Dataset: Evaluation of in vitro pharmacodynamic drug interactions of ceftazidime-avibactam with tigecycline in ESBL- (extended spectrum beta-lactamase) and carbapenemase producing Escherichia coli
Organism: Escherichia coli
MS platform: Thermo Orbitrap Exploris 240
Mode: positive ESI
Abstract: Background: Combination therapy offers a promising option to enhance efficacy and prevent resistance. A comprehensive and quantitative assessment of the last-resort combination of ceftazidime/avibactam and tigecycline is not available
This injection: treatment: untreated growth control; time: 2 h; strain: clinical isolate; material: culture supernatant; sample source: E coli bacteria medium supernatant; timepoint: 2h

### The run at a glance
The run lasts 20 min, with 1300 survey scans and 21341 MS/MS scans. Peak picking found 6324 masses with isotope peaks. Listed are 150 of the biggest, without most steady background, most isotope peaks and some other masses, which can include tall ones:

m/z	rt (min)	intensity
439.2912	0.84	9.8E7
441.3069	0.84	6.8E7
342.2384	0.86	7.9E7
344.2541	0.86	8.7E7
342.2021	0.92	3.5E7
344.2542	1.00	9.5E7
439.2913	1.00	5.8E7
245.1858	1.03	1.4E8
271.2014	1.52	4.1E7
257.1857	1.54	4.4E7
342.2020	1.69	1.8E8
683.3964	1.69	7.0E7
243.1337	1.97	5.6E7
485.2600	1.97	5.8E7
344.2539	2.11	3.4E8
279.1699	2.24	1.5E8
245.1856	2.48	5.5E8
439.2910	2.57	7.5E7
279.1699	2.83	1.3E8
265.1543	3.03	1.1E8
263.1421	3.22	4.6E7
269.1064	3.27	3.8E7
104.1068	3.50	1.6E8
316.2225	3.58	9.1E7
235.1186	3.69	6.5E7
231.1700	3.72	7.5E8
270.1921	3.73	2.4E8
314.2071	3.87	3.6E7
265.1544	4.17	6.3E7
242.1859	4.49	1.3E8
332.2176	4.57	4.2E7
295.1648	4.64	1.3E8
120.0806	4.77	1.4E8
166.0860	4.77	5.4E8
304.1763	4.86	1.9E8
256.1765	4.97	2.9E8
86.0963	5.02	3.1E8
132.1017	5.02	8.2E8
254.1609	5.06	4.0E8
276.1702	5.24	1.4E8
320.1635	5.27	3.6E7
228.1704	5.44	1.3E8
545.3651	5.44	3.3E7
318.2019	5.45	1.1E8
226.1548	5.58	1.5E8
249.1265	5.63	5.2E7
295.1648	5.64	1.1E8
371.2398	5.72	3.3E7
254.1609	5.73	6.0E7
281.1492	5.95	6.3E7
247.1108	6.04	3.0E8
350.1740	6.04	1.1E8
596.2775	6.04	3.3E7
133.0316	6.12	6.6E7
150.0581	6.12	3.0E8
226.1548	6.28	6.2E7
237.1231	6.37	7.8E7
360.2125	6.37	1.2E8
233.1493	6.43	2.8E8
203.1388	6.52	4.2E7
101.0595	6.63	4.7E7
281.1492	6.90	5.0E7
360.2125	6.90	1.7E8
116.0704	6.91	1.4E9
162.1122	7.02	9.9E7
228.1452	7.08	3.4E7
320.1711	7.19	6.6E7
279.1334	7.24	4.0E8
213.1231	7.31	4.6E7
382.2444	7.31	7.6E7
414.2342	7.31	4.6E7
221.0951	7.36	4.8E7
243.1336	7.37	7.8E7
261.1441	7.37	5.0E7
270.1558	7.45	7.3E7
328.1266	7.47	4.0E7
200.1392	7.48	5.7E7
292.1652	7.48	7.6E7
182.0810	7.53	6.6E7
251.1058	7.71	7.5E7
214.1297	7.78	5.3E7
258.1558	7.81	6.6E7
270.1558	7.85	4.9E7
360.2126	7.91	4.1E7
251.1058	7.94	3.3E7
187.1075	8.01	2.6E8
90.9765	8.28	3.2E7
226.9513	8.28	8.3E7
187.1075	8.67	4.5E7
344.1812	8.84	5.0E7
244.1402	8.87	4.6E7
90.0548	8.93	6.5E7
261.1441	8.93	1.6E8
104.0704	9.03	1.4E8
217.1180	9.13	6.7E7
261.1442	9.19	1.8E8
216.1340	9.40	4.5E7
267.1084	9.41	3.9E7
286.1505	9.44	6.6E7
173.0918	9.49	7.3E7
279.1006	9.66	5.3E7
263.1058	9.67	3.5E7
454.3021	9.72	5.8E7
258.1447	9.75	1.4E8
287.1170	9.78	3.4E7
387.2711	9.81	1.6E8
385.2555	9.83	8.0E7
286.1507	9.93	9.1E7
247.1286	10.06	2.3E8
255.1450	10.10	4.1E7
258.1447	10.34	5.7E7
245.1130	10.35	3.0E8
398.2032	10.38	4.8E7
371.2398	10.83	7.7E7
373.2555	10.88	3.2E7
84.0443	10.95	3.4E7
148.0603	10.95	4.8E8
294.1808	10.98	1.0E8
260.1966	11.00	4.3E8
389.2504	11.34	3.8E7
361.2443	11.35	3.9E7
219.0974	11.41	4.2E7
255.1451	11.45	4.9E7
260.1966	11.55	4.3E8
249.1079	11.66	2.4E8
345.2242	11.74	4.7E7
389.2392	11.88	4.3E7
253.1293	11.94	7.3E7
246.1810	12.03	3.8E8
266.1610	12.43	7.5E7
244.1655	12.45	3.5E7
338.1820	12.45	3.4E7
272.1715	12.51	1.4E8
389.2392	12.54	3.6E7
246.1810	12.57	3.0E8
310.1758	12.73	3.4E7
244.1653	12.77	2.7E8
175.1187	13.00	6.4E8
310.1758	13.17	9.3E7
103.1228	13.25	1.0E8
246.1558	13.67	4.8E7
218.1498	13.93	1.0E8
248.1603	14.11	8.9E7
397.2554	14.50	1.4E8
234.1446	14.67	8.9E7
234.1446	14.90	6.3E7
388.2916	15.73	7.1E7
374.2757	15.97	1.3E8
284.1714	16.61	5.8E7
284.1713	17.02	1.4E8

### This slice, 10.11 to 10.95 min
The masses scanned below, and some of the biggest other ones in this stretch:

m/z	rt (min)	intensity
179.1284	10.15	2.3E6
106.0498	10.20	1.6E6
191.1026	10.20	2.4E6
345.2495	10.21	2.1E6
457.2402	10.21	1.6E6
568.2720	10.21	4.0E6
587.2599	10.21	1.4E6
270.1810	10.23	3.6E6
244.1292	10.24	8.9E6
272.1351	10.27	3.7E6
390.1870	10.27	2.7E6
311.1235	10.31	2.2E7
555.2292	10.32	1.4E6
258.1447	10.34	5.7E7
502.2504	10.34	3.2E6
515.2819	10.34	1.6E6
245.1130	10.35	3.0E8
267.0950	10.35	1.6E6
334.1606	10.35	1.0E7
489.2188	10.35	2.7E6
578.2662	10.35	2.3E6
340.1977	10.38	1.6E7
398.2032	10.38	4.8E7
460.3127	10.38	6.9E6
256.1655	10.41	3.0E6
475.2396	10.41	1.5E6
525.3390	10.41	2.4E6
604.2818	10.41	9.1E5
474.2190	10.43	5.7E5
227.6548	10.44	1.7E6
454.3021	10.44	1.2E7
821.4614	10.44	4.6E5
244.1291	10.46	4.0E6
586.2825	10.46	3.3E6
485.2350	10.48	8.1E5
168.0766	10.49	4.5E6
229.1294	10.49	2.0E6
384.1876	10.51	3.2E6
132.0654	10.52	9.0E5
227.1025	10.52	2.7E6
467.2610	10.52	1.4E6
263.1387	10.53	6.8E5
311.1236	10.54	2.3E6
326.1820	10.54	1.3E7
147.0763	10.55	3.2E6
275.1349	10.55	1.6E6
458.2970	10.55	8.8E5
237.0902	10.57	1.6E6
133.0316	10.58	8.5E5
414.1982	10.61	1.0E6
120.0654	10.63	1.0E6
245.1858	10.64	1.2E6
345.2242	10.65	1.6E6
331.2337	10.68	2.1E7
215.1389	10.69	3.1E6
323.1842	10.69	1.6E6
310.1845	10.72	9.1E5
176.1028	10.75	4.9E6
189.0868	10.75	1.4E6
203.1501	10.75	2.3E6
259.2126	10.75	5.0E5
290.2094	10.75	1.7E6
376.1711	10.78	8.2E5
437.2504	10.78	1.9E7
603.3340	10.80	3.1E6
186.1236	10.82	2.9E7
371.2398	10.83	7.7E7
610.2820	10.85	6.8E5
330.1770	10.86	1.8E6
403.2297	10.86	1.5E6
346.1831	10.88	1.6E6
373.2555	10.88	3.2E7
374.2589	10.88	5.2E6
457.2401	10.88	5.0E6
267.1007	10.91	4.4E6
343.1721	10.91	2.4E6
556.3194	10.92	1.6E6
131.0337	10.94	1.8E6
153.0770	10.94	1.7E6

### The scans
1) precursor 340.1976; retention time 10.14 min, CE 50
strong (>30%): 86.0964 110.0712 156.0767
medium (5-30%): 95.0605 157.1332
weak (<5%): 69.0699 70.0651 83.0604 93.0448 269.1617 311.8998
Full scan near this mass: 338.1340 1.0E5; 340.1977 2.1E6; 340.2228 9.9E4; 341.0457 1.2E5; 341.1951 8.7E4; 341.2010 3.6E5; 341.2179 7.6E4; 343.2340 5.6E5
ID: Ion C15H26N5O4+, likely [M+H]+ of C15H25N5O4; structure open. Likely class: Polypeptides.
Chance of each structure for C15H25N5O4 [M+H]+: CCC(C)C(NC(=O)C(C)N)C(=O)NC(Cc1cnc[nH]1)C(=O)O (0.46); CC(C)CC(NC(=O)C(C)N)C(=O)NC(Cc1cnc[nH]1)C(=O)O (0.05); other (0.49)
Peaks: 83.0604 C4H7N2+; 86.0964 C5H12N+; 95.0605 C5H7N2+; 110.0712 C5H8N3+; 156.0767 C6H10N3O2+; 157.1332 C8H17N2O+

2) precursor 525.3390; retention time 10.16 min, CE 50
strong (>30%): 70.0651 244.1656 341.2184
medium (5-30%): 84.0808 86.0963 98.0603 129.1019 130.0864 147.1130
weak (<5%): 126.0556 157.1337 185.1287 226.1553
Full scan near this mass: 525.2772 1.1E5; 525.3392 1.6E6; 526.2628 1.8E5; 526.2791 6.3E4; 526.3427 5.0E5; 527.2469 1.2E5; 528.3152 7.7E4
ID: Ion C25H45N6O6+, likely [M+H]+ of C25H44N6O6; structure open.
Chance of each structure for C25H44N6O6 [M+H]+: CCC(C)C(NC(=O)C(C)N)C(=O)N1CCCC1C(=O)N1CCCC1C(=O)NC(CCCCN)C(=O)O (in silico) (0.15); CC(C)CC(NC(=O)C(C)N)C(=O)N1CCCC1C(=O)N1CCCC1C(=O)NC(CCCCN)C(=O)O (in silico) (0.09); other (0.76)
Peaks: 70.0651 C4H8N+; 84.0808 C5H10N+; 86.0963 C5H12N+; 98.0603 C5H8NO+; 126.0556 C6H8NO2+; 129.1019 C6H13N2O+; 130.0864 C6H12NO2+; 147.1130 C6H15N2O2+; 157.1337 C8H17N2O+; 226.1553 C11H20N3O2+; 244.1656 C11H22N3O3+; 341.2184 C16H29N4O4+

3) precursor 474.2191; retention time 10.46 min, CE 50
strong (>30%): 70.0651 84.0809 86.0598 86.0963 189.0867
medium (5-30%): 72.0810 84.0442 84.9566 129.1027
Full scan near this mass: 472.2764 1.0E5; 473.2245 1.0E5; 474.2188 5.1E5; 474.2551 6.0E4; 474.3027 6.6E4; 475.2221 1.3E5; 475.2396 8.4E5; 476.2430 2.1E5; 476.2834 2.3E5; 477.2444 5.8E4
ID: The ion is C19H32N5O9+.
Peaks: 70.0651 C4H8N+; 72.0810 C4H10N+; 84.0442 C4H6NO+; 84.0809 C5H10N+; 86.0598 C4H8NO+; 86.0963 C5H12N+; 129.1027 C6H13N2O+; 189.0867 C7H13N2O4+

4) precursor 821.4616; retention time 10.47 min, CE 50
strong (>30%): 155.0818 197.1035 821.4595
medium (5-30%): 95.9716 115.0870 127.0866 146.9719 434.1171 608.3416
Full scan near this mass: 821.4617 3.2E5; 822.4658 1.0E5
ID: By mass alone: 155.0818 C7H11N2O2+, 127.0866 C6H11N2O+, 115.0870 C5H11N2O+.

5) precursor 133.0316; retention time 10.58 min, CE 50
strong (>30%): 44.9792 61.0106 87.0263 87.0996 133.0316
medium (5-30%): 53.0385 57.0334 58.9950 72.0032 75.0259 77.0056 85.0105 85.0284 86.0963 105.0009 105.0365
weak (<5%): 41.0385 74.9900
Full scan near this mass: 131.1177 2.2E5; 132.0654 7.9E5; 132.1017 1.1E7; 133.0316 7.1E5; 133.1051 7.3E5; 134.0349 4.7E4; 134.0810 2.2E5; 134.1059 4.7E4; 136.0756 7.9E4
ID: Ion C5H9O2S+, likely [M+H]+ of C5H8O2S; structure open. The spectrum may be mixed.
Chance of each structure for C5H8O2S [M+H]+: 3-methylsulfanyloxolan-2-one, CSC1CCOC1=O (0.19); other (0.81)
Peaks: 41.0385 C3H5+ loss of C2H4O2S; 44.9792 CHS+ loss of C4H8O2; 53.0385 C4H5+ loss of CH4O2S; 57.0334 C3H5O+ loss of C2H4OS; 58.9950 C2H3S+ loss of C3H6O2; 61.0106 C2H5S+ loss of C3H4O2; 74.9900 C2H3OS+ loss of C3H6O; 75.0259 C3H7S+ loss of C2H2O2; 77.0056 C2H5OS+ loss of C3H4O; 85.0105 C4H5S+ loss of CH4O2; 85.0284 C4H5O2+ loss of CH4S; 87.0263 C4H7S+ loss of CH2O2; 105.0009 C3H5O2S+ loss of C2H4; 105.0365 C4H9OS+ loss of CO; 133.0316 C5H9O2S+ precursor

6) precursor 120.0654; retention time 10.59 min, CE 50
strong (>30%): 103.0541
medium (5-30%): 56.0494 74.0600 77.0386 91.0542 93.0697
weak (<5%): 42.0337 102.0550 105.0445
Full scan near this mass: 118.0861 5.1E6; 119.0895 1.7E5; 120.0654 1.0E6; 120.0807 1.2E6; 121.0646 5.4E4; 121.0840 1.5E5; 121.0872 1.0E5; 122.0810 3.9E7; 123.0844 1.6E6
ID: The ion is C4H10NO3+. The spectrum may be mixed.

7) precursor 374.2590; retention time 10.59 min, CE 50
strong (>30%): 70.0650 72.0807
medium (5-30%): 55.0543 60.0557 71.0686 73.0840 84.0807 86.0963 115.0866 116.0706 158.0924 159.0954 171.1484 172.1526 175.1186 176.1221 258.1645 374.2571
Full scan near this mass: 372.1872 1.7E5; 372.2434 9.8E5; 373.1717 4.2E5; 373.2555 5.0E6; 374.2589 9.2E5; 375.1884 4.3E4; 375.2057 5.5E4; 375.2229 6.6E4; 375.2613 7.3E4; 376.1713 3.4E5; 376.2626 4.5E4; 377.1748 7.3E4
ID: Ion formula probably C16H33N6O4+. What was isolated is the M+1 isotope of that ion.

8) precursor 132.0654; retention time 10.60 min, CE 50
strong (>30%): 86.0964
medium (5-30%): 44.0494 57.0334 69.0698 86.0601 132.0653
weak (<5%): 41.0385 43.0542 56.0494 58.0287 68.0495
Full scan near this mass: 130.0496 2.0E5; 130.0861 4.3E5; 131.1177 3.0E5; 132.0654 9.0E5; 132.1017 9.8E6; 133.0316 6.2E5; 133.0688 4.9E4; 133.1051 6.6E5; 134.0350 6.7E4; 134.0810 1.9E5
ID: The ion is C5H10NO3+. Much of the strong signal is not assigned to this ion. The spectrum may be mixed.

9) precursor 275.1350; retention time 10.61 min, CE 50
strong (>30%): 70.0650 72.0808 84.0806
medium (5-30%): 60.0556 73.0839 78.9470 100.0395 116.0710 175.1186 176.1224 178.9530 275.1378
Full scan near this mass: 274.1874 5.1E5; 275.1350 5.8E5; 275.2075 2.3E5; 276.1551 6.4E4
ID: Tentatively 5-carbamimidamido-2-(3-carboxypropanoylamino)pentanoic acid, NC(N)=NCCCC(NC(=O)CCC(=O)O)C(=O)O or a related isomer (C10H18N4O5, [M+H]+).
Peaks: 70.0650 C4H8N+; 72.0808 C4H10N+; 84.0806 C5H10N+; 100.0395 C4H6NO2+; 116.0710 C5H10NO2+; 175.1186 C6H15N4O2+; 275.1378 C10H19N4O5+ precursor

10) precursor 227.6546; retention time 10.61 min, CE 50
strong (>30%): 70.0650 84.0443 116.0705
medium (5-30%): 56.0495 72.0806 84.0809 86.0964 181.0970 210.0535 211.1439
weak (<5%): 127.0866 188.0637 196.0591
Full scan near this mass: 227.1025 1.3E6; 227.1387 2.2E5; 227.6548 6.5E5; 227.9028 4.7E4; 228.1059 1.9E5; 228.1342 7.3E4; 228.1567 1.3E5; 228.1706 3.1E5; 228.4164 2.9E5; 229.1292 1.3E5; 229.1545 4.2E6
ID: No confident match or formula.

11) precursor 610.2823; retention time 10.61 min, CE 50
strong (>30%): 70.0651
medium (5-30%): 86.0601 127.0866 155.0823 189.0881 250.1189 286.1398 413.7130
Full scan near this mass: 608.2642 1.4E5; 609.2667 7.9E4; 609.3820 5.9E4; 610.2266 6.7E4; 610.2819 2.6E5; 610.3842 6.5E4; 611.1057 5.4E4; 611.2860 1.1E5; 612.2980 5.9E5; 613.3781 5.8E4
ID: Tentatively NCC(=O)N1CCCC1C(=O)N1CC(O)CC1C(=O)NCC(=O)N1CCCC1C(=O)N1CC(O)CC1C(=O)NCC(=O)O or a related isomer (C26H39N7O10, [M+H]+).
Peaks: 70.0651 C4H8N+; 86.0601 C4H8NO+; 127.0866 C6H11N2O+; 155.0823 C7H11N2O2+; 189.0881 C8H9N6+; 250.1189 C12H16N3O3+; 286.1398 C12H20N3O5+

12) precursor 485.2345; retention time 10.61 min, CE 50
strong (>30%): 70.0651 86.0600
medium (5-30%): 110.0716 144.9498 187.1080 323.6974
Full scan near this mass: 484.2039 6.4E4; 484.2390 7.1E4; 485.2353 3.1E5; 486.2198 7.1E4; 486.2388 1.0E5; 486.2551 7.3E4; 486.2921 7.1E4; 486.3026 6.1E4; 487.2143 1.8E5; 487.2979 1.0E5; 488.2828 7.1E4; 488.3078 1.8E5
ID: Ion C20H33N6O8+, likely [M+H]+ of C20H32N6O8; structure open. Likely class: Polypeptides. A better scan would help confirm this.
Peaks: 70.0651 C4H8N+; 86.0600 C4H8NO+; 110.0716 C5H8N3+; 187.1080 C8H15N2O3+

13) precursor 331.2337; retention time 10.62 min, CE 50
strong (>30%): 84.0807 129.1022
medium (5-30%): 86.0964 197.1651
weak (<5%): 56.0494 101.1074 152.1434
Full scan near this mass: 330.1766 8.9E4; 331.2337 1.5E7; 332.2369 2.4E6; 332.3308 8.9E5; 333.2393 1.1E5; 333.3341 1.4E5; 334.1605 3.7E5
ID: Tentatively Lys-Ala-Leu, CC(C)CC(NC(=O)C(C)NC(=O)C(N)CCCCN)C(=O)O or a related isomer (C15H30N4O4, [M+H]+).
Peaks: 84.0807 C5H10N+; 86.0964 C5H12N+; 101.1074 C5H13N2+; 129.1022 C6H13N2O+; 197.1651 C11H21N2O+

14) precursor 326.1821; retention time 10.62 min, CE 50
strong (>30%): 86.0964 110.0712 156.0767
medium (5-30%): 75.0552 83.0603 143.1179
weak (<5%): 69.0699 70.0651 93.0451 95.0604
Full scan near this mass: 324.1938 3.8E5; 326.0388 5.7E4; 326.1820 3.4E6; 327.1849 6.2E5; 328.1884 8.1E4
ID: Tentatively CCC(C)C(NC(=O)CN)C(=O)NC(Cc1cnc[nH]1)C(=O)O or a related isomer (C14H23N5O4, [M+H]+). Likely class: Polypeptides.
Chance of each structure for C14H23N5O4 [M+H]+: CCC(C)C(NC(=O)CN)C(=O)NC(Cc1cnc[nH]1)C(=O)O (0.38); CC(C)CC(NC(=O)CN)C(=O)NC(Cc1cnc[nH]1)C(=O)O (0.05); other (0.57)
Peaks: 75.0552 C2H7N2O+; 83.0603 C4H7N2+; 86.0964 C5H12N+; 95.0604 C5H7N2+; 110.0712 C5H8N3+; 143.1179 C7H15N2O+; 156.0767 C6H10N3O2+

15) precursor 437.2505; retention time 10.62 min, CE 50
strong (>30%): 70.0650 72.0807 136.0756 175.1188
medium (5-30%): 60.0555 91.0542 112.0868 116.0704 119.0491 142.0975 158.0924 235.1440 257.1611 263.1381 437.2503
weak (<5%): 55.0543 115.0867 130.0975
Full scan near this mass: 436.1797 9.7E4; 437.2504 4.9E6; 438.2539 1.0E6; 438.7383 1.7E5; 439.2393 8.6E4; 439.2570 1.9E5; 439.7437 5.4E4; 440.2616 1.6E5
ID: Tentatively Tyr-Val-Arg, CC(C)C(NC(=O)C(N)Cc1ccc(O)cc1)C(=O)NC(CCCN=C(N)N)C(=O)O or a related isomer (C20H32N6O5, [M+H]+).
Chance of each structure for C20H32N6O5 [M+H]+: Tyr-Val-Arg, CC(C)C(NC(=O)C(N)Cc1ccc(O)cc1)C(=O)NC(CCCN=C(N)N)C(=O)O (0.24); other (0.76)
Peaks: 70.0650 C4H8N+; 72.0807 C4H10N+; 91.0542 C7H7+; 112.0868 C5H10N3+; 115.0867 C5H11N2O+; 116.0704 C5H10NO2+; 119.0491 C8H7O+; 130.0975 C5H12N3O+; 136.0756 C8H10NO+; 142.0975 C6H12N3O+; 158.0924 C6H12N3O2+; 175.1188 C6H15N4O2+; 235.1440 C13H19N2O2+; 257.1611 C11H21N4O3+; 263.1381 C14H19N2O3+; 437.2503 C20H33N6O5+ precursor

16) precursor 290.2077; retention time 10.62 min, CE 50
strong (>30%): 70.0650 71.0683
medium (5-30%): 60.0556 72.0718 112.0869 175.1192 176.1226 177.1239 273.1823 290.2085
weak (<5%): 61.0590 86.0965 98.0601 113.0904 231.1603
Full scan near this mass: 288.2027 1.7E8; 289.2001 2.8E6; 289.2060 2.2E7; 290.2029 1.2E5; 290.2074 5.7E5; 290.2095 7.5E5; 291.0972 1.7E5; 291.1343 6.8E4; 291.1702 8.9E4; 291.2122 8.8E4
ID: Mass differences fit NH3 to 273.1823. By mass alone: 112.0869 C5H10N3+, 70.0650 C4H8N+. Possible markers: 70.0650 (proline immonium).

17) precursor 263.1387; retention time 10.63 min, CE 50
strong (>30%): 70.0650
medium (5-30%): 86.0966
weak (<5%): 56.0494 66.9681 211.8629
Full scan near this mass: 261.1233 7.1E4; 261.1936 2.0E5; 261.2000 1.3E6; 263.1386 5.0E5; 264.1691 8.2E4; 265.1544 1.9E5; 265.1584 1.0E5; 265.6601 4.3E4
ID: Ion formula probably C14H19N2O3+.
Peaks: 70.0650 C4H8N+; 86.0966 C5H12N+

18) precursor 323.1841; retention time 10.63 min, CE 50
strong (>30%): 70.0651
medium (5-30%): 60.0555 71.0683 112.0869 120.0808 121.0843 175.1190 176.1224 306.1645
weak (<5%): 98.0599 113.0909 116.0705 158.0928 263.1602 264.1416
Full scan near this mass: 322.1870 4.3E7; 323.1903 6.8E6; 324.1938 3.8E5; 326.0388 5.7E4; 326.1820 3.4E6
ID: By mass alone: 120.0808 C8H10N+, 112.0869 C5H10N3+, 70.0651 C4H8N+. Possible markers: 70.0651 (proline immonium). The spectrum may be mixed.

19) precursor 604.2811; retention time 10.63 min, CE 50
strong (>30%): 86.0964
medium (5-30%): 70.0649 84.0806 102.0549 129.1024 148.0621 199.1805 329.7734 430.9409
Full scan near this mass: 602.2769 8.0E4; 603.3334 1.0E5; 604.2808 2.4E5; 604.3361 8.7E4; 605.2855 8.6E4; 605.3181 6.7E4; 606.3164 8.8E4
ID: Ion C25H42N5O12+, likely [M+H]+ of C25H41N5O12; structure open. Likely class: Polypeptides. A better scan would help confirm this.
Peaks: 70.0649 C4H8N+; 84.0806 C5H10N+; 86.0964 C5H12N+; 102.0549 C4H8NO2+; 129.1024 C6H13N2O+; 148.0621 C6H6N5+; 199.1805 C11H23N2O+

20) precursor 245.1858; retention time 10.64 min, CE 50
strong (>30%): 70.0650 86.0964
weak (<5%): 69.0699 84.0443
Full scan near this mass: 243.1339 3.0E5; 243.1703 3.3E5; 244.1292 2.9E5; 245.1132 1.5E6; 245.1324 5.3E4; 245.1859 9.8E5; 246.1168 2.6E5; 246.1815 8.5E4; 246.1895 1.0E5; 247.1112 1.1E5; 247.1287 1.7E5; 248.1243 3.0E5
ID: Ion C12H25N2O3+, likely [M+H]+ of C12H24N2O3; structure open. Likely class: Carboxylic acids and derivatives. A better scan would help confirm this. The spectrum may be mixed.
Peaks: 70.0650 C4H8N+; 86.0964 C5H12N+

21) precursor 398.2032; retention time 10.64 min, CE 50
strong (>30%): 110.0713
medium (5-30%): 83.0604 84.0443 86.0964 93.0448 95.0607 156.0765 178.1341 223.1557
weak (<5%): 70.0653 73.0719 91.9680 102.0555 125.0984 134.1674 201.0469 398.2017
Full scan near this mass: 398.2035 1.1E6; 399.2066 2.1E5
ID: Tentatively CCC(C)C(NC(=O)C(N)Cc1cnc[nH]1)C(=O)NC(CCC(=O)O)C(=O)O or a related isomer (C17H27N5O6, [M+H]+).
Chance of each structure for C17H27N5O6 [M+H]+: CCC(C)C(NC(=O)C(N)Cc1cnc[nH]1)C(=O)NC(CCC(=O)O)C(=O)O (0.40); CC(C)CC(NC(=O)C(N)Cc1cnc[nH]1)C(=O)NC(CCC(=O)O)C(=O)O (0.08); other (0.52)
Peaks: 70.0653 C4H8N+; 83.0604 C4H7N2+; 84.0443 C4H6NO+; 86.0964 C5H12N+; 93.0448 C5H5N2+; 95.0607 C5H7N2+; 110.0713 C5H8N3+; 156.0765 C6H10N3O2+; 178.1341 C10H16N3+; 223.1557 C11H19N4O+; 398.2017 C17H28N5O6+ precursor

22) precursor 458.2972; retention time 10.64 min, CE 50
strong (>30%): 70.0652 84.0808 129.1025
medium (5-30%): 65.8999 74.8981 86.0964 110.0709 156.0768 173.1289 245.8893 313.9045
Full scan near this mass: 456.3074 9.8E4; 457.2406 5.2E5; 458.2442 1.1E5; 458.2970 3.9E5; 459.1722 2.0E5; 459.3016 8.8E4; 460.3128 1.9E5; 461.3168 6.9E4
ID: Ion C21H40N5O6+, likely [M+H]+ of C21H39N5O6; structure open.
Peaks: 70.0652 C4H8N+; 84.0808 C5H10N+; 86.0964 C5H12N+; 110.0709 C5H8N3+; 129.1025 C6H13N2O+; 156.0768 C6H10N3O2+; 173.1289 C8H17N2O2+

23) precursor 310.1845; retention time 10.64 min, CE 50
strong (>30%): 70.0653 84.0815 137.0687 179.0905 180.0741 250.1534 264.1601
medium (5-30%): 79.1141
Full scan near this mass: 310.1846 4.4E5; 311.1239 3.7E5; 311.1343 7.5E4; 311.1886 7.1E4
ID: Ion C12H25N5NaO3+, likely [M+Na]+ of C12H25N5O3; structure open. Likely class: Carboxylic acids and derivatives.
Peaks: 70.0653 C4H8N+; 84.0815 C5H10N+; 137.0687 C5H10N2NaO+; 179.0905 C6H12N4NaO+; 180.0741 C6H11N3NaO2+; 250.1534 C11H21N3NaO2+ loss of CH4N2O

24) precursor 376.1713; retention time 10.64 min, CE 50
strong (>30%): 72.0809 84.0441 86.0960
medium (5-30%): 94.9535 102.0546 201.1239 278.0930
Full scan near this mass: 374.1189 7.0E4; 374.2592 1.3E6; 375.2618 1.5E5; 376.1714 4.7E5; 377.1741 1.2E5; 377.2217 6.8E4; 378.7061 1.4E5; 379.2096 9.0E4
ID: Ion C15H26N3O8+, likely [M+H]+ of C15H25N3O8; structure open.
Chance of each structure for C15H25N3O8 [M+H]+: Leu-Asp-Glu, CC(C)CC(N)C(=O)NC(CC(=O)O)C(=O)NC(CCC(=O)O)C(=O)O (0.14); Leu-Glu-Asp, CC(C)CC(N)C(=O)NC(CCC(=O)O)C(=O)NC(CC(=O)O)C(=O)O (0.04); Asp-Leu-Glu, CC(C)CC(NC(=O)C(N)CC(=O)O)C(=O)NC(CCC(=O)O)C(=O)O (0.04); other (0.78)
Peaks: 72.0809 C4H10N+; 84.0441 C4H6NO+; 86.0960 C5H12N+; 102.0546 C4H8NO2+; 201.1239 C9H17N2O3+

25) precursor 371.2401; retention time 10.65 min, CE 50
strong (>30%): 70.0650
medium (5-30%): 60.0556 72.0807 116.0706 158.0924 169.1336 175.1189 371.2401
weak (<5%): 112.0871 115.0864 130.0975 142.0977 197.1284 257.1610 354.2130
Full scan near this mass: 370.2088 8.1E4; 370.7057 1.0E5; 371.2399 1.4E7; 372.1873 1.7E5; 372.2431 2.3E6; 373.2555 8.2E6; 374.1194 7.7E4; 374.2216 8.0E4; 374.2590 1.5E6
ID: Tentatively prolylvalylarginine, CC(C)C(NC(=O)C1CCCN1)C(=O)NC(CCCN=C(N)N)C(=O)O or a related isomer (C16H30N6O4, [M+H]+). Likely class: Polypeptides.
Peaks: 70.0650 C4H8N+; 72.0807 C4H10N+; 116.0706 C5H10NO2+; 158.0924 C6H12N3O2+; 169.1336 C9H17N2O+; 175.1189 C6H15N4O2+; 197.1284 C10H17N2O2+; 354.2130 C16H28N5O4+ loss of NH3; 371.2401 C16H31N6O4+ precursor

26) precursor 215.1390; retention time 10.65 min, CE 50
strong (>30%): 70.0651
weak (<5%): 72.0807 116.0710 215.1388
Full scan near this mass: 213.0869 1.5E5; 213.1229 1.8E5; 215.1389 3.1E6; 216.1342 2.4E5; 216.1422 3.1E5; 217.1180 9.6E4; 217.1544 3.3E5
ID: Likely H-Pro-Val-OH, CC(C)C(NC(=O)C1CCCN1)C(=O)O or a close isomer (C10H18N2O3, [M+H]+). Likely class: Carboxylic acids and derivatives.
Peaks: 70.0651 C4H8N+; 72.0807 C4H10N+; 215.1388 C10H19N2O3+ precursor

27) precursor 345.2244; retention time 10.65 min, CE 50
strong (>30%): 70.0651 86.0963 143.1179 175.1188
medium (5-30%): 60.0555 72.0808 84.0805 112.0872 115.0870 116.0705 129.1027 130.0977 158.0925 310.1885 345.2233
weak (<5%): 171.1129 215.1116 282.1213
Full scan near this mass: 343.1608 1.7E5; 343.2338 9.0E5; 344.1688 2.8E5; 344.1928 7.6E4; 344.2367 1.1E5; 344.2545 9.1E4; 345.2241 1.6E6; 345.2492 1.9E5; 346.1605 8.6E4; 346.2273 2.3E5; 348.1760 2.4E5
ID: Tentatively Gly-Ile-Arg, CCC(C)C(NC(=O)CN)C(=O)NC(CCCN=C(N)N)C(=O)O or a related isomer (C14H28N6O4, [M+H]+).
Peaks: 70.0651 C4H8N+; 72.0808 C4H10N+; 84.0805 C5H10N+; 86.0963 C5H12N+; 112.0872 C5H10N3+; 115.0870 C5H11N2O+; 116.0705 C5H10NO2+; 129.1027 C6H13N2O+; 130.0977 C5H12N3O+; 143.1179 C7H15N2O+; 158.0925 C6H12N3O2+; 171.1129 C8H15N2O2+; 175.1188 C6H15N4O2+; 345.2233 C14H29N6O4+ precursor

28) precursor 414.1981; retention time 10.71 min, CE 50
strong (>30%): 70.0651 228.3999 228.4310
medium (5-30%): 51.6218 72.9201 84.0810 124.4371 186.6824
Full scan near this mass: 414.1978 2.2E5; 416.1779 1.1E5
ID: The ion is C17H28N5O7+. A better scan would help confirm this. Much of the strong signal is not assigned to this ion.

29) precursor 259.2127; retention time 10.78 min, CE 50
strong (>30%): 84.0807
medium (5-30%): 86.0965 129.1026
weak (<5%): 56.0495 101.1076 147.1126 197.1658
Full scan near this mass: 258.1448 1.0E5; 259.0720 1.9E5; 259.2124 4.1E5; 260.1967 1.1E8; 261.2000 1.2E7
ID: Ion C12H27N4O2+, likely [M+H]+ of C12H26N4O2; structure open.
Chance of each structure for C12H26N4O2 [M+H]+: CC(C)CC(NC(=O)C(N)CCCCN)C(N)=O (in silico) (0.12); other (0.88)
Peaks: 84.0807 C5H10N+; 86.0965 C5H12N+; 129.1026 C6H13N2O+

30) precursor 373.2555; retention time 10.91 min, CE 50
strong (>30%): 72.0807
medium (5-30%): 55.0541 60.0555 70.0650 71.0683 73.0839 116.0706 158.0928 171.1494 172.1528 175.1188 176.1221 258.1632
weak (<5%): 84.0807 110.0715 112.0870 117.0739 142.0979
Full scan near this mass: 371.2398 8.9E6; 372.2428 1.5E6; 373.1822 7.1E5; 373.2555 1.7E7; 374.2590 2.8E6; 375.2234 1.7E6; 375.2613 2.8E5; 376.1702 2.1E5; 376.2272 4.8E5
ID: Ion C16H33N6O4+, likely [M+H]+ of C16H32N6O4; structure open.
Chance of each structure for C16H32N6O4 [M+H]+: Val-Val-Arg, CC(C)C(N)C(=O)NC(C(=O)NC(CCCN=C(N)N)C(=O)O)C(C)C (0.18); other (0.82)
Peaks: 55.0541 C4H7+; 70.0650 C4H8N+; 72.0807 C4H10N+; 110.0715 C5H8N3+; 116.0706 C5H10NO2+; 158.0928 C6H12N3O2+; 171.1494 C9H19N2O+; 175.1188 C6H15N4O2+

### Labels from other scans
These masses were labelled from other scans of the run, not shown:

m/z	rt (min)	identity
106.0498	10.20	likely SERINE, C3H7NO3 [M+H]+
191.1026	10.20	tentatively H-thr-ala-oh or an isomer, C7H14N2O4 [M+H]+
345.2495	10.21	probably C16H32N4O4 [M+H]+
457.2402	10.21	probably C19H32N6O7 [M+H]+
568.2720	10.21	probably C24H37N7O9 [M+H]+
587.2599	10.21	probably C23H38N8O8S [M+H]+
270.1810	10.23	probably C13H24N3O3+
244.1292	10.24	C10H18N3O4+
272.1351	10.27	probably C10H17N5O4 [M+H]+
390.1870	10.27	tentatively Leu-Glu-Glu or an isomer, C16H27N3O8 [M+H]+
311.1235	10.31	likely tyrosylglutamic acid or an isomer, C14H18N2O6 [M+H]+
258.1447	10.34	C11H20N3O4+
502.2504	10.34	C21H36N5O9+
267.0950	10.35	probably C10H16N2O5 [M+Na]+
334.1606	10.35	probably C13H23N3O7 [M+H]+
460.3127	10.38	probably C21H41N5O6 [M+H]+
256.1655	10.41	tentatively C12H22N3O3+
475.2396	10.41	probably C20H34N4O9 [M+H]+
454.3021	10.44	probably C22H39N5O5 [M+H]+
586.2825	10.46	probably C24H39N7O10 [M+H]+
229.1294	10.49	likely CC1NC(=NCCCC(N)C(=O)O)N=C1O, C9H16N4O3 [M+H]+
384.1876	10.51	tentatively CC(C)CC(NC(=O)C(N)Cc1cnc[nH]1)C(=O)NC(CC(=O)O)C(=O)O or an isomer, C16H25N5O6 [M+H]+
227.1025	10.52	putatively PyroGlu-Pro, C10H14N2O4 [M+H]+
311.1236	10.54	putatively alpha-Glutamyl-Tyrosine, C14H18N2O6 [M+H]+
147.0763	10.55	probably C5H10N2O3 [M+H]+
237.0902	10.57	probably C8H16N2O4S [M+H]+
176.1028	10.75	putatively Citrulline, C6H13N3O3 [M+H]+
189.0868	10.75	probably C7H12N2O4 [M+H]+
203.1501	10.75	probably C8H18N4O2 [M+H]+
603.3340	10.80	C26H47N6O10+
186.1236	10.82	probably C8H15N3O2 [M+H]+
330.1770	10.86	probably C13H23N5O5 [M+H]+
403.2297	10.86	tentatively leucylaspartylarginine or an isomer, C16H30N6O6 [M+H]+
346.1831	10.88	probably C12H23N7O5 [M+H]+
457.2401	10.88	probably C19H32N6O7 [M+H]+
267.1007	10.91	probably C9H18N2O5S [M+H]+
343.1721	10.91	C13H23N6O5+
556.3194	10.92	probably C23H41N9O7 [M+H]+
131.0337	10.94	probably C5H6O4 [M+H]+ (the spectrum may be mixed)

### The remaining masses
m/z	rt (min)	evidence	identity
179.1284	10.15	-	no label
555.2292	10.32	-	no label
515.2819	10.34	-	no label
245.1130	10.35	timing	probably [M+H]+ of the molecule that gives 267.0950 (C10H16N2O5)
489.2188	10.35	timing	probably [2M+H]+ of the molecule that gives 267.0950 (C10H16N2O5)
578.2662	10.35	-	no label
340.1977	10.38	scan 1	probably C15H25N5O4 [M+H]+
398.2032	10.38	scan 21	tentatively CCC(C)C(NC(=O)C(N)Cc1cnc[nH]1)C(=O)NC(CCC(=O)O)C(=O)O or an isomer, C17H27N5O6 [M+H]+
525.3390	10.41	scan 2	probably C25H44N6O6 [M+H]+
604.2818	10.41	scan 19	probably C25H41N5O12 [M+H]+
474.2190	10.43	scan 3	C19H32N5O9+
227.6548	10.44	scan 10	no label
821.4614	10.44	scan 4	no label
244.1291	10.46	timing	probably [M+NH4]+ of the molecule that gives 227.1025 (putatively PyroGlu-Pro)
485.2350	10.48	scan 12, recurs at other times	probably C20H32N6O8 [M+H]+ (perhaps background, or a peak's tail)
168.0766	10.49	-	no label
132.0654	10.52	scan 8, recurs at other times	probably C5H10NO3+ (the spectrum may be mixed) (perhaps background, or a peak's tail)
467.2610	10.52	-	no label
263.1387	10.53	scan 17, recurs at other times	tentatively C14H19N2O3+ (perhaps background, or a peak's tail)
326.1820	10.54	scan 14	tentatively CCC(C)C(NC(=O)CN)C(=O)NC(Cc1cnc[nH]1)C(=O)O or an isomer, C14H23N5O4 [M+H]+
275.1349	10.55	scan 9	tentatively 5-carbamimidamido-2-(3-carboxypropanoylamino)pentanoic acid or an isomer, C10H18N4O5 [M+H]+
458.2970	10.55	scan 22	probably C21H39N5O6 [M+H]+
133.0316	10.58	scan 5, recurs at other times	probably C5H8O2S [M+H]+ (the spectrum may be mixed) (perhaps background, or a peak's tail)
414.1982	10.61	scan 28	probably C17H28N5O7+ (the spectrum may be mixed)
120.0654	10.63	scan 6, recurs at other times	probably C4H10NO3+ (the spectrum may be mixed) (perhaps background, or a peak's tail)
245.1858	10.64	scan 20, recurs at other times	probably C12H24N2O3 [M+H]+ (the spectrum may be mixed) (perhaps background, or a peak's tail)
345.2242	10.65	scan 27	tentatively Gly-Ile-Arg or an isomer, C14H28N6O4 [M+H]+
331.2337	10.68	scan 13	tentatively Lys-Ala-Leu or an isomer, C15H30N4O4 [M+H]+
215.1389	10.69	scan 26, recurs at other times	likely H-Pro-Val-OH or an isomer, C10H18N2O3 [M+H]+ (perhaps background, or a peak's tail)
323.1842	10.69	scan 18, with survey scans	probably an isotope peak of 322.1870
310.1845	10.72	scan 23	probably C12H25N5O3 [M+Na]+
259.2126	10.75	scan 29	probably C12H26N4O2 [M+H]+
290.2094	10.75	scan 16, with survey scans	probably an isotope peak of 288.2027
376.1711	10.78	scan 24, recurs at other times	probably C15H25N3O8 [M+H]+ (perhaps background, or a peak's tail)
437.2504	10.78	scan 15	tentatively Tyr-Val-Arg or an isomer, C20H32N6O5 [M+H]+
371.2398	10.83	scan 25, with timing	tentatively prolylvalylarginine or an isomer, C16H30N6O4 [M+H]+, though it may just be [2M+H]+ of the molecule that gives 186.1236 (C8H15N3O2)
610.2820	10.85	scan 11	tentatively NCC(=O)N1CCCC1C(=O)N1CC(O)CC1C(=O)NCC(=O)N1CCCC1C(=O)N1CC(O)CC1C(=O)NCC(=O)O or an isomer, C26H39N7O10 [M+H]+
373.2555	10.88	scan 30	probably C16H32N6O4 [M+H]+
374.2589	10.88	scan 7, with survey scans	probably an isotope peak of 373.2555
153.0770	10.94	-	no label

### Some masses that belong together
- At 10.35 min, 3 masses probably come from one molecule, C10H16N2O5: 267.0950 [M+Na]+, 245.1130 [M+H]+ and 489.2188 [2M+H]+.
- At 10.52 min, 2 masses probably come from one molecule, putatively PyroGlu-Pro (C10H14N2O4): 227.1025 [M+H]+ and 244.1291 [M+NH4]+.